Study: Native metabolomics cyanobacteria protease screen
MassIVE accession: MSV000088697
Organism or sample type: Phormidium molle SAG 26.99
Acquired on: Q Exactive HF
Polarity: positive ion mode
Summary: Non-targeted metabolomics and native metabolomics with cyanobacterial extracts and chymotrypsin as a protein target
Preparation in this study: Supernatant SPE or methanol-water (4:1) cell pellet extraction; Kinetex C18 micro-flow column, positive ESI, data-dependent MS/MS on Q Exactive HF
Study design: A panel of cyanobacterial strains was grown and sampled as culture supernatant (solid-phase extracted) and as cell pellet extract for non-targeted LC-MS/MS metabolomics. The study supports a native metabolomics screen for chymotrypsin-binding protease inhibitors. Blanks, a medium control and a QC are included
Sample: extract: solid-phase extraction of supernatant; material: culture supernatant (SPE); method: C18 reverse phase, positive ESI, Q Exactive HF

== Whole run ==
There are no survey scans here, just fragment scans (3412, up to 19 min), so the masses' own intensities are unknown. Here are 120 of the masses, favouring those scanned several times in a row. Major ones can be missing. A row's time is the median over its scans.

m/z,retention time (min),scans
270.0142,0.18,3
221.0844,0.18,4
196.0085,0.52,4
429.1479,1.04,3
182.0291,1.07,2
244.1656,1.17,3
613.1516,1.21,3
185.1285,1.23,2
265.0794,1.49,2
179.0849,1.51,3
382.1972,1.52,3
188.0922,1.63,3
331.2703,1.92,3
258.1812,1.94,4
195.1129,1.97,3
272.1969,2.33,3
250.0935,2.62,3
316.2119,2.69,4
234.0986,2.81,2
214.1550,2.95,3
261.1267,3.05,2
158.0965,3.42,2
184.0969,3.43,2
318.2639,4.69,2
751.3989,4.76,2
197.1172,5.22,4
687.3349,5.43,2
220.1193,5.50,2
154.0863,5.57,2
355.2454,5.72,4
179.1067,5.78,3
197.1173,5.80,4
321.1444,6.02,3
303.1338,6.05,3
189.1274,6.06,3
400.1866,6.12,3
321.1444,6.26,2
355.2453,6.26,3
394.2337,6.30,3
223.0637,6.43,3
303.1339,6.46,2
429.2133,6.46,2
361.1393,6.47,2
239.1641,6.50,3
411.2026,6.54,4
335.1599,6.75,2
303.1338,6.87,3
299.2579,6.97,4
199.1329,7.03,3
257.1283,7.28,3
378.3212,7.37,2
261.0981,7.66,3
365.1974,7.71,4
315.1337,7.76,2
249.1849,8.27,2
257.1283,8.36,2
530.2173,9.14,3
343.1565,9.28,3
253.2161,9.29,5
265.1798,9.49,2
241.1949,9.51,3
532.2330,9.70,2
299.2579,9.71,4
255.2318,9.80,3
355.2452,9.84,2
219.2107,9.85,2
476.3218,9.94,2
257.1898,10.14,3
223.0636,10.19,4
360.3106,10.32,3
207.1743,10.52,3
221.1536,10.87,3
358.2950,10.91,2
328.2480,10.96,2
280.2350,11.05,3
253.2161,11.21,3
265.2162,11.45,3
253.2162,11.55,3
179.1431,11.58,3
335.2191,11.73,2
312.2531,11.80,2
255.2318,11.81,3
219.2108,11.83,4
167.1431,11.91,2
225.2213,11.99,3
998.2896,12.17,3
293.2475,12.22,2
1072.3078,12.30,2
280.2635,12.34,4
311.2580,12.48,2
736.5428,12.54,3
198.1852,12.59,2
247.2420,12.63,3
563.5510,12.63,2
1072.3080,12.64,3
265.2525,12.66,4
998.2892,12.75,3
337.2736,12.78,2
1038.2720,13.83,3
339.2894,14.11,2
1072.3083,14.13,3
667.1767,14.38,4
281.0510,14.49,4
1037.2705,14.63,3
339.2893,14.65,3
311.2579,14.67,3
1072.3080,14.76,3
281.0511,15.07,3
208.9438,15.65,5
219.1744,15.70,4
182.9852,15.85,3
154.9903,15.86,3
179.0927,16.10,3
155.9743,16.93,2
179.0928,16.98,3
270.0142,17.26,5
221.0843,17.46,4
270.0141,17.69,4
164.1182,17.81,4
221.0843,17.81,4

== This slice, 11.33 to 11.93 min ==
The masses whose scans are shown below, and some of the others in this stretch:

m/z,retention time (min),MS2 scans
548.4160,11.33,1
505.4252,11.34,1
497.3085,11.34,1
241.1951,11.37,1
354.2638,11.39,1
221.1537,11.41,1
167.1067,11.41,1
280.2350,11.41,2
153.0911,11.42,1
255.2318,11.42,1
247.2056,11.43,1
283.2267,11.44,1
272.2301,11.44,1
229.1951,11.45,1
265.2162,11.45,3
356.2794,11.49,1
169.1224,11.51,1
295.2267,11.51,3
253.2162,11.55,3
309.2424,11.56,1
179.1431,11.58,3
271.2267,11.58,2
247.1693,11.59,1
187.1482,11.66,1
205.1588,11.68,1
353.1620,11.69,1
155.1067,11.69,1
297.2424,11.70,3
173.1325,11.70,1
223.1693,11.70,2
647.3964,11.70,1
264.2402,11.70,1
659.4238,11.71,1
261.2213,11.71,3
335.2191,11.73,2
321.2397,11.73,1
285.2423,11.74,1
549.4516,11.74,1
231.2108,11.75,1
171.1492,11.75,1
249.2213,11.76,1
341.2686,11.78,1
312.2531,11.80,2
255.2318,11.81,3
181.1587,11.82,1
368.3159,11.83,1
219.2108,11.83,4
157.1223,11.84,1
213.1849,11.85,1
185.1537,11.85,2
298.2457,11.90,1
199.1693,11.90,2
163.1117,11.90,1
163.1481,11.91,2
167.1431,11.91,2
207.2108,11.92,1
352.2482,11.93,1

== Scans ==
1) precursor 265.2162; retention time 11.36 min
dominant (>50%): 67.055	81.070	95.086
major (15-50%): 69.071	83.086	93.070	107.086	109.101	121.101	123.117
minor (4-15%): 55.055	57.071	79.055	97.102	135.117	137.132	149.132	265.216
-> Composition C17H29O2+; not identified further. (p = 1.00).
Fragment ions:
  265.216 C17H29O2+ (precursor)
  149.132 C11H17+ loss of C6H12O2
  137.132 C10H17+ loss of C7H12O2
  135.117 C10H15+ loss of C7H14O2
  123.117 C9H15+ loss of C8H14O2
  121.101 C9H13+ loss of C8H16O2
  109.101 C8H13+ loss of C9H16O2
  107.086 C8H11+ loss of C9H18O2
  97.102 C7H13+ loss of C10H16O2
  95.086 C7H11+ loss of C10H18O2
  93.070 C7H9+ loss of C10H20O2
  83.086 C6H11+ loss of C11H18O2
  81.070 C6H9+ loss of C11H20O2
  79.055 C6H7+ loss of C11H22O2
  69.071 C5H9+ loss of C12H20O2
  67.055 C5H7+ loss of C12H22O2
  57.071 C4H9+
  55.055 C4H7+

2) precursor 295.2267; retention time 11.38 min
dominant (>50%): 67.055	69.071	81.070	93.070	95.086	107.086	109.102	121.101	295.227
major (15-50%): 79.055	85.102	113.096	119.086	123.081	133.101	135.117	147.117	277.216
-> Composition C18H31O3+; not identified further. (p = 1.00).
Fragment ions:
  295.227 C18H31O3+ (precursor)
  277.216 C18H29O2+ loss of H2O
  147.117 C11H15+ loss of C7H16O3
  135.117 C10H15+ loss of C8H16O3
  133.101 C10H13+ loss of C8H18O3
  123.081 C8H11O+ loss of C10H20O2
  121.101 C9H13+ loss of C9H18O3
  119.086 C9H11+ loss of C9H20O3
  113.096 C7H13O+ loss of C11H18O2
  109.102 C8H13+ loss of C10H18O3
  107.086 C8H11+ loss of C10H20O3
  95.086 C7H11+
  93.070 C7H9+
  85.102 C6H13+
  81.070 C6H9+
  79.055 C6H7+
  69.071 C5H9+
  67.055 C5H7+

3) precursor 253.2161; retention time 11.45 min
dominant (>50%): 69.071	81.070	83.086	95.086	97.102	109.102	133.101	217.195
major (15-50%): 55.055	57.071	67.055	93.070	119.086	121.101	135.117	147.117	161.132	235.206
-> Composition C16H29O2+; not identified further. (p = 1.00). Likely class: Fatty Acyls.
Fragment ions:
  235.206 C16H27O+ loss of H2O
  217.195 C16H25+ loss of 2 H2O
  135.117 C10H15+ loss of C6H14O2
  133.101 C10H13+
  121.101 C9H13+ loss of C7H16O2
  119.086 C9H11+
  109.102 C8H13+ loss of C8H16O2
  97.102 C7H13+ loss of C9H16O2
  95.086 C7H11+ loss of C9H18O2
  93.070 C7H9+ loss of C9H20O2
  83.086 C6H11+ loss of C10H18O2
  81.070 C6H9+ loss of C10H20O2
  69.071 C5H9+ loss of C11H20O2
  67.055 C5H7+ loss of C11H22O2
  57.071 C4H9+ loss of C12H20O2
  55.055 C4H7+ loss of C12H22O2

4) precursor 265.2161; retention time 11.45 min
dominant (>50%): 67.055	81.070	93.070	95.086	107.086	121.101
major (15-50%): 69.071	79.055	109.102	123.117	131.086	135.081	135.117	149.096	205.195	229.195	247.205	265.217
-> Composition C17H29O2+; not identified further. (p = 1.00). Likely class: Fatty Acyls.
Fragment ions:
  265.217 C17H29O2+ (precursor)
  247.205 C17H27O+ loss of H2O
  229.195 C17H25+ loss of 2 H2O
  205.195 C15H25+ loss of C2H4O2
  149.096 C10H13O+ loss of C7H16O
  135.117 C10H15+ loss of C7H14O2
  135.081 C9H11O+ loss of C8H18O
  131.086 C10H11+
  123.117 C9H15+ loss of C8H14O2
  121.101 C9H13+ loss of C8H16O2
  109.102 C8H13+ loss of C9H16O2
  107.086 C8H11+ loss of C9H18O2
  95.086 C7H11+ loss of C10H18O2
  93.070 C7H9+ loss of C10H20O2
  81.070 C6H9+ loss of C11H20O2
  79.055 C6H7+ loss of C11H22O2
  69.071 C5H9+ loss of C12H20O2
  67.055 C5H7+ loss of C12H22O2

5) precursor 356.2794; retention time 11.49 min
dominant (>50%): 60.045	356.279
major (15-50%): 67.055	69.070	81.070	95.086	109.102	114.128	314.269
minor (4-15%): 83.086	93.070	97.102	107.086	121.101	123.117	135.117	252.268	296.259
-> C20H38NO4+; most likely C20H37NO4 as [M+H]+. No structure assigned. (p = 0.74).
Fragment ions:
  356.279 C20H38NO4+ (precursor)
  296.259 C18H34NO2+ loss of C2H4O2
  135.117 C10H15+
  123.117 C9H15+
  121.101 C9H13+
  114.128 C7H16N+
  109.102 C8H13+
  107.086 C8H11+
  97.102 C7H13+
  95.086 C7H11+
  93.070 C7H9+
  83.086 C6H11+
  81.070 C6H9+
  69.070 C5H9+
  67.055 C5H7+
  60.045 C2H6NO+

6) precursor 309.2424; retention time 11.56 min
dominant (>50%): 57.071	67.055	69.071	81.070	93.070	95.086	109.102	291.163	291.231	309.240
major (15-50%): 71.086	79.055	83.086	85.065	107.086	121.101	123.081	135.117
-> By mass alone: 135.117 C10H15+, 123.081 C8H11O+, 121.101 C9H13+, 109.102 C8H13+, 107.086 C8H11+, 95.086 C7H11+, 93.070 C7H9+, 85.065 C5H9O+, 83.086 C6H11+, 81.070 C6H9+, 79.055 C6H7+, 71.086 C5H11+, 69.071 C5H9+.

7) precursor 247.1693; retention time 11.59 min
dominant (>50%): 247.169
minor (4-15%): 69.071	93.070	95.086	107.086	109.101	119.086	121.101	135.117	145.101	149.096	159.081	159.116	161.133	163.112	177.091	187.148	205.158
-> Composition C16H23O2+; not identified further. (p = 0.99).
Fragment ions:
  247.169 C16H23O2+ (precursor)
  205.158 C14H21O+ loss of C2H2O
  187.148 C14H19+ loss of C2H4O2
  177.091 C11H13O2+ loss of C5H10
  163.112 C11H15O+ loss of C5H8O
  161.133 C12H17+ loss of C4H6O2
  159.116 C12H15+ loss of C4H8O2
  159.081 C11H11O+ loss of C5H12O
  149.096 C10H13O+ loss of C6H10O
  145.101 C11H13+ loss of C5H10O2
  135.117 C10H15+ loss of C6H8O2
  121.101 C9H13+ loss of C7H10O2
  119.086 C9H11+ loss of C7H12O2
  109.101 C8H13+ loss of C8H10O2
  107.086 C8H11+ loss of C8H12O2
  95.086 C7H11+ loss of C9H12O2
  93.070 C7H9+ loss of C9H14O2
  69.071 C5H9+ loss of C11H14O2

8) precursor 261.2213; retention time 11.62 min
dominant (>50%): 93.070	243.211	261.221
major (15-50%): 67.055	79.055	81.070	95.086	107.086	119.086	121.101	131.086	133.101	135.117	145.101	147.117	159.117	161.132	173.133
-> A weak lead: FA 18:3, C18H30O2, [M+H-H2O]+. (p = 0.54).
Fragment ions:
  261.221 C18H29O+ (precursor)
  243.211 C18H27+ loss of H2O
  173.133 C13H17+ loss of C5H12O
  161.132 C12H17+ loss of C6H12O
  159.117 C12H15+ loss of C6H14O
  147.117 C11H15+ loss of C7H14O
  145.101 C11H13+ loss of C7H16O
  135.117 C10H15+ loss of C8H14O
  133.101 C10H13+ loss of C8H16O
  131.086 C10H11+ loss of C8H18O
  121.101 C9H13+ loss of C9H16O
  119.086 C9H11+ loss of C9H18O
  107.086 C8H11+ loss of C10H18O
  95.086 C7H11+ loss of C11H18O
  93.070 C7H9+ loss of C11H20O
  81.070 C6H9+ loss of C12H20O
  79.055 C6H7+ loss of C12H22O
  67.055 C5H7+ loss of C13H22O

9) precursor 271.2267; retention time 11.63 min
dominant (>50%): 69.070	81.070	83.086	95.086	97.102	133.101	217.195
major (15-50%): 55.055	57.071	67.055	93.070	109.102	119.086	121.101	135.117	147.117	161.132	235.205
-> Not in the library, but it fragments like Nephrosteranic acid (CCCCCCCCCCCC1OC(=O)C(C)C1C(=O)O) offset by -27.9949 = -CO. Ion C16H31O3+, neutral C16H30O3. The link is tentative.
Fragment ions:
  235.205 C16H27O+ loss of 2 H2O
  217.195 C16H25+ loss of 3 H2O
  147.117 C11H15+
  135.117 C10H15+
  133.101 C10H13+
  121.101 C9H13+
  119.086 C9H11+
  109.102 C8H13+ loss of C8H18O3
  97.102 C7H13+ loss of C9H18O3
  95.086 C7H11+ loss of C9H20O3
  93.070 C7H9+
  83.086 C6H11+ loss of C10H20O3
  81.070 C6H9+ loss of C10H22O3
  69.070 C5H9+
  67.055 C5H7+
  57.071 C4H9+
  55.055 C4H7+

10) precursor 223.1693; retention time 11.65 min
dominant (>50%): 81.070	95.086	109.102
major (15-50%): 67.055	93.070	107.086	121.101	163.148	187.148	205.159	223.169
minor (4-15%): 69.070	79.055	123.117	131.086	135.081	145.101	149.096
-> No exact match. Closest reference: FA 18:3 ([M+H]+ 279.2319), shifted by -56.0626 (-C4H8). Ion C14H23O2+, neutral C14H22O2. Reads as C4H8 fewer (shorter chain). The scaffold is a hypothesis.
Fragment ions:
  223.169 C14H23O2+ (precursor)
  205.159 C14H21O+ loss of H2O
  187.148 C14H19+ loss of 2 H2O
  163.148 C12H19+ loss of C2H4O2
  149.096 C10H13O+ loss of C4H10O
  145.101 C11H13+
  135.081 C9H11O+ loss of C5H12O
  123.117 C9H15+ loss of C5H8O2
  121.101 C9H13+ loss of C5H10O2
  109.102 C8H13+ loss of C6H10O2
  107.086 C8H11+ loss of C6H12O2
  95.086 C7H11+ loss of C7H12O2
  93.070 C7H9+ loss of C7H14O2
  81.070 C6H9+ loss of C8H14O2
  79.055 C6H7+ loss of C8H16O2
  69.070 C5H9+ loss of C9H14O2
  67.055 C5H7+ loss of C9H16O2

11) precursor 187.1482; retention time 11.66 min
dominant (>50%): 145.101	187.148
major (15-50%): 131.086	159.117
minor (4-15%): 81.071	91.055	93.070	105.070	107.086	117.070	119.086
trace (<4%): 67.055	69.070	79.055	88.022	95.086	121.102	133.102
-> Elutes with scan 10, and together they fit one molecule, C14H22O2, as [M+H]+ there and [M+H-2H2O]+ here. That would make the ion C14H19+.
Fragment ions:
  187.148 C14H19+ (precursor)
  159.117 C12H15+ loss of C2H4
  145.101 C11H13+ loss of C3H6
  133.102 C10H13+ loss of C4H6
  131.086 C10H11+ loss of C4H8
  119.086 C9H11+ loss of C5H8
  117.070 C9H9+ loss of C5H10
  107.086 C8H11+ loss of C6H8
  105.070 C8H9+ loss of C6H10
  95.086 C7H11+ loss of C7H8
  93.070 C7H9+ loss of C7H10
  91.055 C7H7+ loss of C7H12
  81.071 C6H9+ loss of C8H10
  79.055 C6H7+ loss of C8H12
  69.070 C5H9+ loss of C9H10
  67.055 C5H7+ loss of C9H12

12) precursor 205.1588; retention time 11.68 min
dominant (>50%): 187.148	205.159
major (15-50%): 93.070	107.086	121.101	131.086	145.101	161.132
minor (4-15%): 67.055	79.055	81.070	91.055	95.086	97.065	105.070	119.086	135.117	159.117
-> Comes out with scan 10, and the two masses fit one molecule, C14H22O2, as [M+H]+ there and [M+H-H2O]+ here. So this ion is probably C14H21O+.
Fragment ions:
  205.159 C14H21O+ (precursor)
  187.148 C14H19+ loss of H2O
  161.132 C12H17+ loss of C2H4O
  159.117 C12H15+ loss of C2H6O
  145.101 C11H13+ loss of C3H8O
  135.117 C10H15+ loss of C4H6O
  131.086 C10H11+ loss of C4H10O
  121.101 C9H13+ loss of C5H8O
  119.086 C9H11+ loss of C5H10O
  107.086 C8H11+ loss of C6H10O
  105.070 C8H9+ loss of C6H12O
  97.065 C6H9O+ loss of C8H12
  95.086 C7H11+ loss of C7H10O
  93.070 C7H9+ loss of C7H12O
  91.055 C7H7+ loss of C7H14O
  81.070 C6H9+ loss of C8H12O
  79.055 C6H7+ loss of C8H14O
  67.055 C5H7+ loss of C9H14O

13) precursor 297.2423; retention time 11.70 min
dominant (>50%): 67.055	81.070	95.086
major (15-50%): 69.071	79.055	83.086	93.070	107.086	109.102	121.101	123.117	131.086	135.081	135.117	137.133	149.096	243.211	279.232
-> A weak lead: FA 18:1;O2, C18H34O4, [M+H-H2O]+. (p = 0.54).
Fragment ions:
  279.232 C18H31O2+ loss of H2O
  243.211 C18H27+ loss of 3 H2O
  149.096 C10H13O+
  137.133 C10H17+ loss of C8H16O3
  135.117 C10H15+ loss of C8H18O3
  135.081 C9H11O+
  131.086 C10H11+
  123.117 C9H15+ loss of C9H18O3
  121.101 C9H13+ loss of C9H20O3
  109.102 C8H13+ loss of C10H20O3
  107.086 C8H11+ loss of C10H22O3
  95.086 C7H11+
  93.070 C7H9+
  83.086 C6H11+
  81.070 C6H9+
  79.055 C6H7+
  69.071 C5H9+
  67.055 C5H7+

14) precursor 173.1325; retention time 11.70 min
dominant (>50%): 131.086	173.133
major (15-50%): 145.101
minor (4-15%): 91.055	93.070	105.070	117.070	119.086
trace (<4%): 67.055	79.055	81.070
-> Composition C13H17+; not identified further. (p = 0.99).
Fragment ions:
  173.133 C13H17+ (precursor)
  145.101 C11H13+ loss of C2H4
  131.086 C10H11+ loss of C3H6
  119.086 C9H11+ loss of C4H6
  117.070 C9H9+ loss of C4H8
  105.070 C8H9+ loss of C5H8
  93.070 C7H9+ loss of C6H8
  91.055 C7H7+ loss of C6H10
  81.070 C6H9+ loss of C7H8

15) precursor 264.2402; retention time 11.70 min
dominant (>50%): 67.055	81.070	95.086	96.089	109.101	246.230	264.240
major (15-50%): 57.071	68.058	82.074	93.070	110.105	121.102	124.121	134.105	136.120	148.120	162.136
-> A weak lead: FA 18:2, C18H32O2, [M+H-H2O]+. What was isolated is the M+1 isotope of that ion. (p = 0.50)

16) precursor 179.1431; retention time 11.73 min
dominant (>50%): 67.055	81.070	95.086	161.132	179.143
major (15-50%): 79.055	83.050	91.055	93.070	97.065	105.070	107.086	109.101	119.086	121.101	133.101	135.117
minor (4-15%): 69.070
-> Composition C12H19O+; not identified further. (p = 1.00).
Fragment ions:
  179.143 C12H19O+ (precursor)
  161.132 C12H17+ loss of H2O
  135.117 C10H15+ loss of C2H4O
  133.101 C10H13+ loss of C2H6O
  121.101 C9H13+ loss of C3H6O
  119.086 C9H11+ loss of C3H8O
  109.101 C8H13+ loss of C4H6O
  107.086 C8H11+ loss of C4H8O
  105.070 C8H9+ loss of C4H10O
  97.065 C6H9O+ loss of C6H10
  95.086 C7H11+ loss of C5H8O
  93.070 C7H9+ loss of C5H10O
  91.055 C7H7+ loss of C5H12O
  83.050 C5H7O+ loss of C7H12
  81.070 C6H9+ loss of C6H10O
  79.055 C6H7+ loss of C6H12O
  69.070 C5H9+ loss of C7H10O
  67.055 C5H7+ loss of C7H12O

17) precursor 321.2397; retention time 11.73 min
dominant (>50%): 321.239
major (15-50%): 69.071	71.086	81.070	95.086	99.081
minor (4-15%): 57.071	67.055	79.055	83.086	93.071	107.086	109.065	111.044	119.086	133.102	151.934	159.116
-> By mass alone: 119.086 C9H11+, 111.044 C6H7O2+, 109.065 C7H9O+, 107.086 C8H11+, 99.081 C6H11O+, 95.086 C7H11+, 81.070 C6H9+, 79.055 C6H7+.

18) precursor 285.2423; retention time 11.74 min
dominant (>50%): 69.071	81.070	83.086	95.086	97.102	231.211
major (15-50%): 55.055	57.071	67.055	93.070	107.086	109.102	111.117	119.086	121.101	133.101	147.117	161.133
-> Composition C17H33O3+; not identified further. (p = 1.00). Likely class: Fatty Acyls.
Fragment ions:
  231.211 C17H27+ loss of 3 H2O
  147.117 C11H15+
  133.101 C10H13+
  121.101 C9H13+
  119.086 C9H11+
  111.117 C8H15+ loss of C9H18O3
  109.102 C8H13+ loss of C9H20O3
  107.086 C8H11+
  97.102 C7H13+ loss of C10H20O3
  95.086 C7H11+ loss of C10H22O3
  93.070 C7H9+
  83.086 C6H11+
  81.070 C6H9+
  69.071 C5H9+
  67.055 C5H7+
  57.071 C4H9+
  55.055 C4H7+

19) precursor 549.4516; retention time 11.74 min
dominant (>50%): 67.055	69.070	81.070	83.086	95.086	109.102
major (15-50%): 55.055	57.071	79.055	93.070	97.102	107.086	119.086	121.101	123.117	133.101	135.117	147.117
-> C34H61O5+; most likely C34H60O5 as [M+H]+. No structure assigned. (p = 0.85).
Fragment ions:
  147.117 C11H15+
  135.117 C10H15+
  133.101 C10H13+
  123.117 C9H15+
  121.101 C9H13+
  119.086 C9H11+
  109.102 C8H13+
  107.086 C8H11+
  97.102 C7H13+
  95.086 C7H11+
  93.070 C7H9+
  83.086 C6H11+
  81.070 C6H9+
  79.055 C6H7+
  69.070 C5H9+
  67.055 C5H7+
  57.071 C4H9+
  55.055 C4H7+

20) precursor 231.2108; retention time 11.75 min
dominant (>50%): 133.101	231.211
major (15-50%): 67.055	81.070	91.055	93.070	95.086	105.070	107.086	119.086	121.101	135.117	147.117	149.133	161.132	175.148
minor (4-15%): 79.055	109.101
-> Composition C17H27+; not identified further. (p = 1.00).
Fragment ions:
  231.211 C17H27+ (precursor)
  175.148 C13H19+ loss of C4H8
  161.132 C12H17+ loss of C5H10
  149.133 C11H17+ loss of C6H10
  147.117 C11H15+ loss of C6H12
  135.117 C10H15+ loss of C7H12
  133.101 C10H13+ loss of C7H14
  121.101 C9H13+ loss of C8H14
  119.086 C9H11+ loss of C8H16
  109.101 C8H13+ loss of C9H14
  107.086 C8H11+ loss of C9H16
  105.070 C8H9+ loss of C9H18
  95.086 C7H11+ loss of C10H16
  93.070 C7H9+ loss of C10H18
  91.055 C7H7+ loss of C10H20
  81.070 C6H9+ loss of C11H18
  79.055 C6H7+ loss of C11H20
  67.055 C5H7+ loss of C12H20

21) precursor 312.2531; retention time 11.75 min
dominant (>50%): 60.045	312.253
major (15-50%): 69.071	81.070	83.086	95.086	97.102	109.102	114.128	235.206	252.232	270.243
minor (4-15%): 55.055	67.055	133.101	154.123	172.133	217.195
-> Composition C18H34NO3+; not identified further. (p = 0.99).
Fragment ions:
  312.253 C18H34NO3+ (precursor)
  270.243 C16H32NO2+ loss of C2H2O
  252.232 C16H30NO+ loss of C2H4O2
  235.206 C16H27O+ loss of C2H7NO2
  217.195 C16H25+
  172.133 C9H18NO2+ loss of C9H16O
  154.123 C9H16NO+ loss of C9H18O2
  133.101 C10H13+
  114.128 C7H16N+ loss of C11H18O3
  109.102 C8H13+
  97.102 C7H13+
  95.086 C7H11+
  83.086 C6H11+
  81.070 C6H9+
  69.071 C5H9+
  67.055 C5H7+
  60.045 C2H6NO+
  55.055 C4H7+

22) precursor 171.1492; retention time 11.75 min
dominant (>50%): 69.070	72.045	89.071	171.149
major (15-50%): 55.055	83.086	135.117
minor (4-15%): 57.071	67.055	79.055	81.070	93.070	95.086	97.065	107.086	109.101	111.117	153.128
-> [M+H]+ of C9H18N2O; a weak lead is 3-Cyclohexyl-1,1-dimethylurea, CN(C)C(=O)NC1CCCCC1 or something close to it. (p = 0.55).
Chance of each structure for C9H18N2O [M+H]+:
  3-Cyclohexyl-1,1-dimethylurea, CN(C)C(=O)NC1CCCCC1, p=0.29
  something else, p=0.71
Fragment ions:
  171.149 C9H19N2O+ (precursor)
  111.117 C8H15+ loss of CH4N2O
  109.101 C8H13+ loss of CH6N2O
  107.086 C8H11+
  97.065 C6H9O+ loss of C3H10N2
  95.086 C7H11+ loss of C2H8N2O
  93.070 C7H9+
  89.071 C3H9N2O+ loss of C6H10
  83.086 C6H11+ loss of C3H8N2O
  81.070 C6H9+ loss of C3H10N2O
  79.055 C6H7+
  72.045 C3H6NO+ loss of C6H13N
  69.070 C5H9+ loss of C4H10N2O
  67.055 C5H7+ loss of C4H12N2O
  57.071 C4H9+ loss of C5H10N2O
  55.055 C4H7+ loss of C5H12N2O

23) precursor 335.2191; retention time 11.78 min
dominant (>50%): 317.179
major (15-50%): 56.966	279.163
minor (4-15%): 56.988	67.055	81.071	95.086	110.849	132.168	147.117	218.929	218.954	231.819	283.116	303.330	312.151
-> By mass alone: 95.086 C7H11+, 81.071 C6H9+, 67.055 C5H7+.

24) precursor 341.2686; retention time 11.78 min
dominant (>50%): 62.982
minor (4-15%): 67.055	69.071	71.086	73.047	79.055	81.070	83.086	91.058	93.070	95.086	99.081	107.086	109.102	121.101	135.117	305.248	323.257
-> C20H37O4+; most likely C20H36O4 as [M+H]+. No structure assigned. Some main peaks are unassigned, so the spectrum may be mixed.

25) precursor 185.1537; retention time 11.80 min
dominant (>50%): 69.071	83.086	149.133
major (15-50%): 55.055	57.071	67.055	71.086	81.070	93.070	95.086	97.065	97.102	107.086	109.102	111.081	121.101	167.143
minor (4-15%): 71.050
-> Likely delta-Undecalactone, CCCCCCC1CCCC(=O)O1 or a close isomer (C11H20O2, [M+H]+). (p = 0.80).
Chance of each structure:
  delta-Undecalactone, CCCCCCC1CCCC(=O)O1 as [M+H]+, p=0.31
  11-hydroxyundecanoic acid, O=C(O)CCCCCCCCCCO as [M+H-H2O]+, p=0.06
  CCCCCCC1(C)CCC(=O)O1 as [M+H]+, p=0.04
  something else, p=0.59
Fragment ions:
  167.143 C11H19O+ loss of H2O
  149.133 C11H17+ loss of 2 H2O
  121.101 C9H13+
  111.081 C7H11O+ loss of C4H10O
  109.102 C8H13+ loss of C3H8O2
  107.086 C8H11+
  97.102 C7H13+ loss of C4H8O2
  97.065 C6H9O+ loss of C5H12O
  95.086 C7H11+ loss of C4H10O2
  93.070 C7H9+
  83.086 C6H11+ loss of C5H10O2
  81.070 C6H9+ loss of C5H12O2
  71.086 C5H11+ loss of C6H10O2
  71.050 C4H7O+ loss of C7H14O
  69.071 C5H9+ loss of C6H12O2
  67.055 C5H7+ loss of C6H14O2
  57.071 C4H9+ loss of C7H12O2
  55.055 C4H7+ loss of C7H14O2

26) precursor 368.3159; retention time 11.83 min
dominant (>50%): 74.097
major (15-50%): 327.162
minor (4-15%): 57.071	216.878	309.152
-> Candidate ion formulas, none certain: C22H42NO3+ 0.27. By mass alone: 74.097 C4H12N+.

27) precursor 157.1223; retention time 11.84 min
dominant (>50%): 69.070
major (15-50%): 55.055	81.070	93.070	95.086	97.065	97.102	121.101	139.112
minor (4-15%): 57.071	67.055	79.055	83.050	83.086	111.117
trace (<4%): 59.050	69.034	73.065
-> [M+H]+ of C9H16O2; a weak lead is Delta-nonalactone, CCCCC1CCCC(=O)O1 or something close to it. (p = 0.50). Likely class: Lactones.
Chance of each structure for C9H16O2 [M+H]+:
  Delta-nonalactone, CCCCC1CCCC(=O)O1, p=0.28
  -Nonanolactone, CCCCCC1CCC(=O)O1, p=0.14
  3-Methyl-4-octanolide, CCCCC1OC(=O)CC1C, p=0.05
  4-Hydroxynonenal, CCCCCC(O)C=CC=O, p=0.03
  something else, p=0.50
Fragment ions:
  139.112 C9H15O+ loss of H2O
  121.101 C9H13+ loss of 2 H2O
  111.117 C8H15+ loss of CH2O2
  97.102 C7H13+ loss of C2H4O2
  97.065 C6H9O+ loss of C3H8O
  95.086 C7H11+ loss of C2H6O2
  93.070 C7H9+
  83.086 C6H11+ loss of C3H6O2
  83.050 C5H7O+ loss of C4H10O
  81.070 C6H9+ loss of C3H8O2
  79.055 C6H7+
  69.070 C5H9+ loss of C4H8O2
  67.055 C5H7+ loss of C4H10O2
  57.071 C4H9+ loss of C5H8O2
  55.055 C4H7+ loss of C5H10O2

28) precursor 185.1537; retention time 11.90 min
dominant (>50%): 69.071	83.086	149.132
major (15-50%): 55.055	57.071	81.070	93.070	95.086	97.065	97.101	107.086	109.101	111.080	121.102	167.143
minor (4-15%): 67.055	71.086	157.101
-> Likely delta-Undecalactone, CCCCCCC1CCCC(=O)O1 or a close isomer (C11H20O2, [M+H]+). (p = 0.79).
Chance of each structure:
  delta-Undecalactone, CCCCCCC1CCCC(=O)O1 as [M+H]+, p=0.31
  11-hydroxyundecanoic acid, O=C(O)CCCCCCCCCCO as [M+H-H2O]+, p=0.06
  CCCCCCC1(C)CCC(=O)O1 as [M+H]+, p=0.04
  something else, p=0.59
Fragment ions:
  167.143 C11H19O+ loss of H2O
  149.132 C11H17+ loss of 2 H2O
  121.102 C9H13+
  111.080 C7H11O+ loss of C4H10O
  109.101 C8H13+ loss of C3H8O2
  107.086 C8H11+
  97.101 C7H13+ loss of C4H8O2
  97.065 C6H9O+ loss of C5H12O
  95.086 C7H11+ loss of C4H10O2
  93.070 C7H9+
  83.086 C6H11+ loss of C5H10O2
  81.070 C6H9+ loss of C5H12O2
  71.086 C5H11+ loss of C6H10O2
  69.071 C5H9+ loss of C6H12O2
  67.055 C5H7+ loss of C6H14O2
  57.071 C4H9+ loss of C7H12O2
  55.055 C4H7+ loss of C7H14O2

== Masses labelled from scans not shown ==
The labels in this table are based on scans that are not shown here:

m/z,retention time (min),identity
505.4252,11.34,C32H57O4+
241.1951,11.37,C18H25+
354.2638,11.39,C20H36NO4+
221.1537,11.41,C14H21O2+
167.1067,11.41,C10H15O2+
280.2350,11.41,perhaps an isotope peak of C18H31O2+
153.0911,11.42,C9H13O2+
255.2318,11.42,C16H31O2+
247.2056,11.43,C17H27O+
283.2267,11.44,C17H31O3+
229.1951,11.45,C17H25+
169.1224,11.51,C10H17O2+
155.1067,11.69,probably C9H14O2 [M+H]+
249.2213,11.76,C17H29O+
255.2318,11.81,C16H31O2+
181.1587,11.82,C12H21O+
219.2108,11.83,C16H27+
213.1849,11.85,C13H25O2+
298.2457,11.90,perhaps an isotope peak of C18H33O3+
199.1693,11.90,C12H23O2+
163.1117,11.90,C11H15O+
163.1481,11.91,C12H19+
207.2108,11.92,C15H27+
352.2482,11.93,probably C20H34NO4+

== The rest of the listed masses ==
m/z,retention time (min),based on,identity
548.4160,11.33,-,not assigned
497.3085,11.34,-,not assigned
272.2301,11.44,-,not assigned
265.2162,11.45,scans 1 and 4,C17H29O2+
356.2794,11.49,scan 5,probably C20H37NO4 [M+H]+
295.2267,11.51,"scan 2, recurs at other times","C18H31O3+ (perhaps background, or a peak's tail)"
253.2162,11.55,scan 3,C16H29O2+
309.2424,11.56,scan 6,not assigned
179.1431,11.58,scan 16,C12H19O+
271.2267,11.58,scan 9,C16H31O3+
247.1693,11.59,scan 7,C16H23O2+
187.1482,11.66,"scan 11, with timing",probably [M+H-2H2O]+ of the molecule that gives 223.1693 (C14H22O2)
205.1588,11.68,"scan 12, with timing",probably [M+H-H2O]+ of the molecule that gives 223.1693 (C14H22O2)
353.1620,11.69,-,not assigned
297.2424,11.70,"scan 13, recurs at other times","tentatively FA 18:1;O2, C18H34O4 [M+H-H2O]+ (perhaps background, or a peak's tail)"
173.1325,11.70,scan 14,C13H17+
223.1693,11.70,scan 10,probably C14H22O2 [M+H]+
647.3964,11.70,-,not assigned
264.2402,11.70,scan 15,perhaps an isotope peak of C18H31O+
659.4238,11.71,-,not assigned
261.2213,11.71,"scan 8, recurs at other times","tentatively FA 18:3, C18H30O2 [M+H-H2O]+ (perhaps background, or a peak's tail)"
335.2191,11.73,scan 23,not assigned
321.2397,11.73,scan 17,not assigned
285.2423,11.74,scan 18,C17H33O3+
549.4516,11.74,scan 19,probably C34H60O5 [M+H]+
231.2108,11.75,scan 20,C17H27+
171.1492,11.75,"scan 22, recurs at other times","tentatively 3-Cyclohexyl-1,1-dimethylurea or an isomer, C9H18N2O [M+H]+ (perhaps background, or a peak's tail)"
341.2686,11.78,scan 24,probably C20H36O4 [M+H]+ (the spectrum may be mixed)
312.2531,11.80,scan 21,C18H34NO3+
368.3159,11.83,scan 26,not assigned
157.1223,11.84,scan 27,"tentatively Delta-nonalactone or an isomer, C9H16O2 [M+H]+"
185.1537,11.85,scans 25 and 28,"likely delta-Undecalactone or an isomer, C11H20O2 [M+H]+"
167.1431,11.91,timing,probably [M+H-H2O]+ of the molecule that gives 185.1537 (likely delta-Undecalactone or an isomer)

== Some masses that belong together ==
- At 11.70 min, 3 masses probably come from one molecule, C14H22O2: 223.1693 [M+H]+, 205.1588 [M+H-H2O]+ and 187.1482 [M+H-2H2O]+.
- At 11.85 min, 2 masses probably come from one molecule, likely delta-Undecalactone or an isomer (C11H20O2): 185.1537 [M+H]+ and 167.1431 [M+H-H2O]+.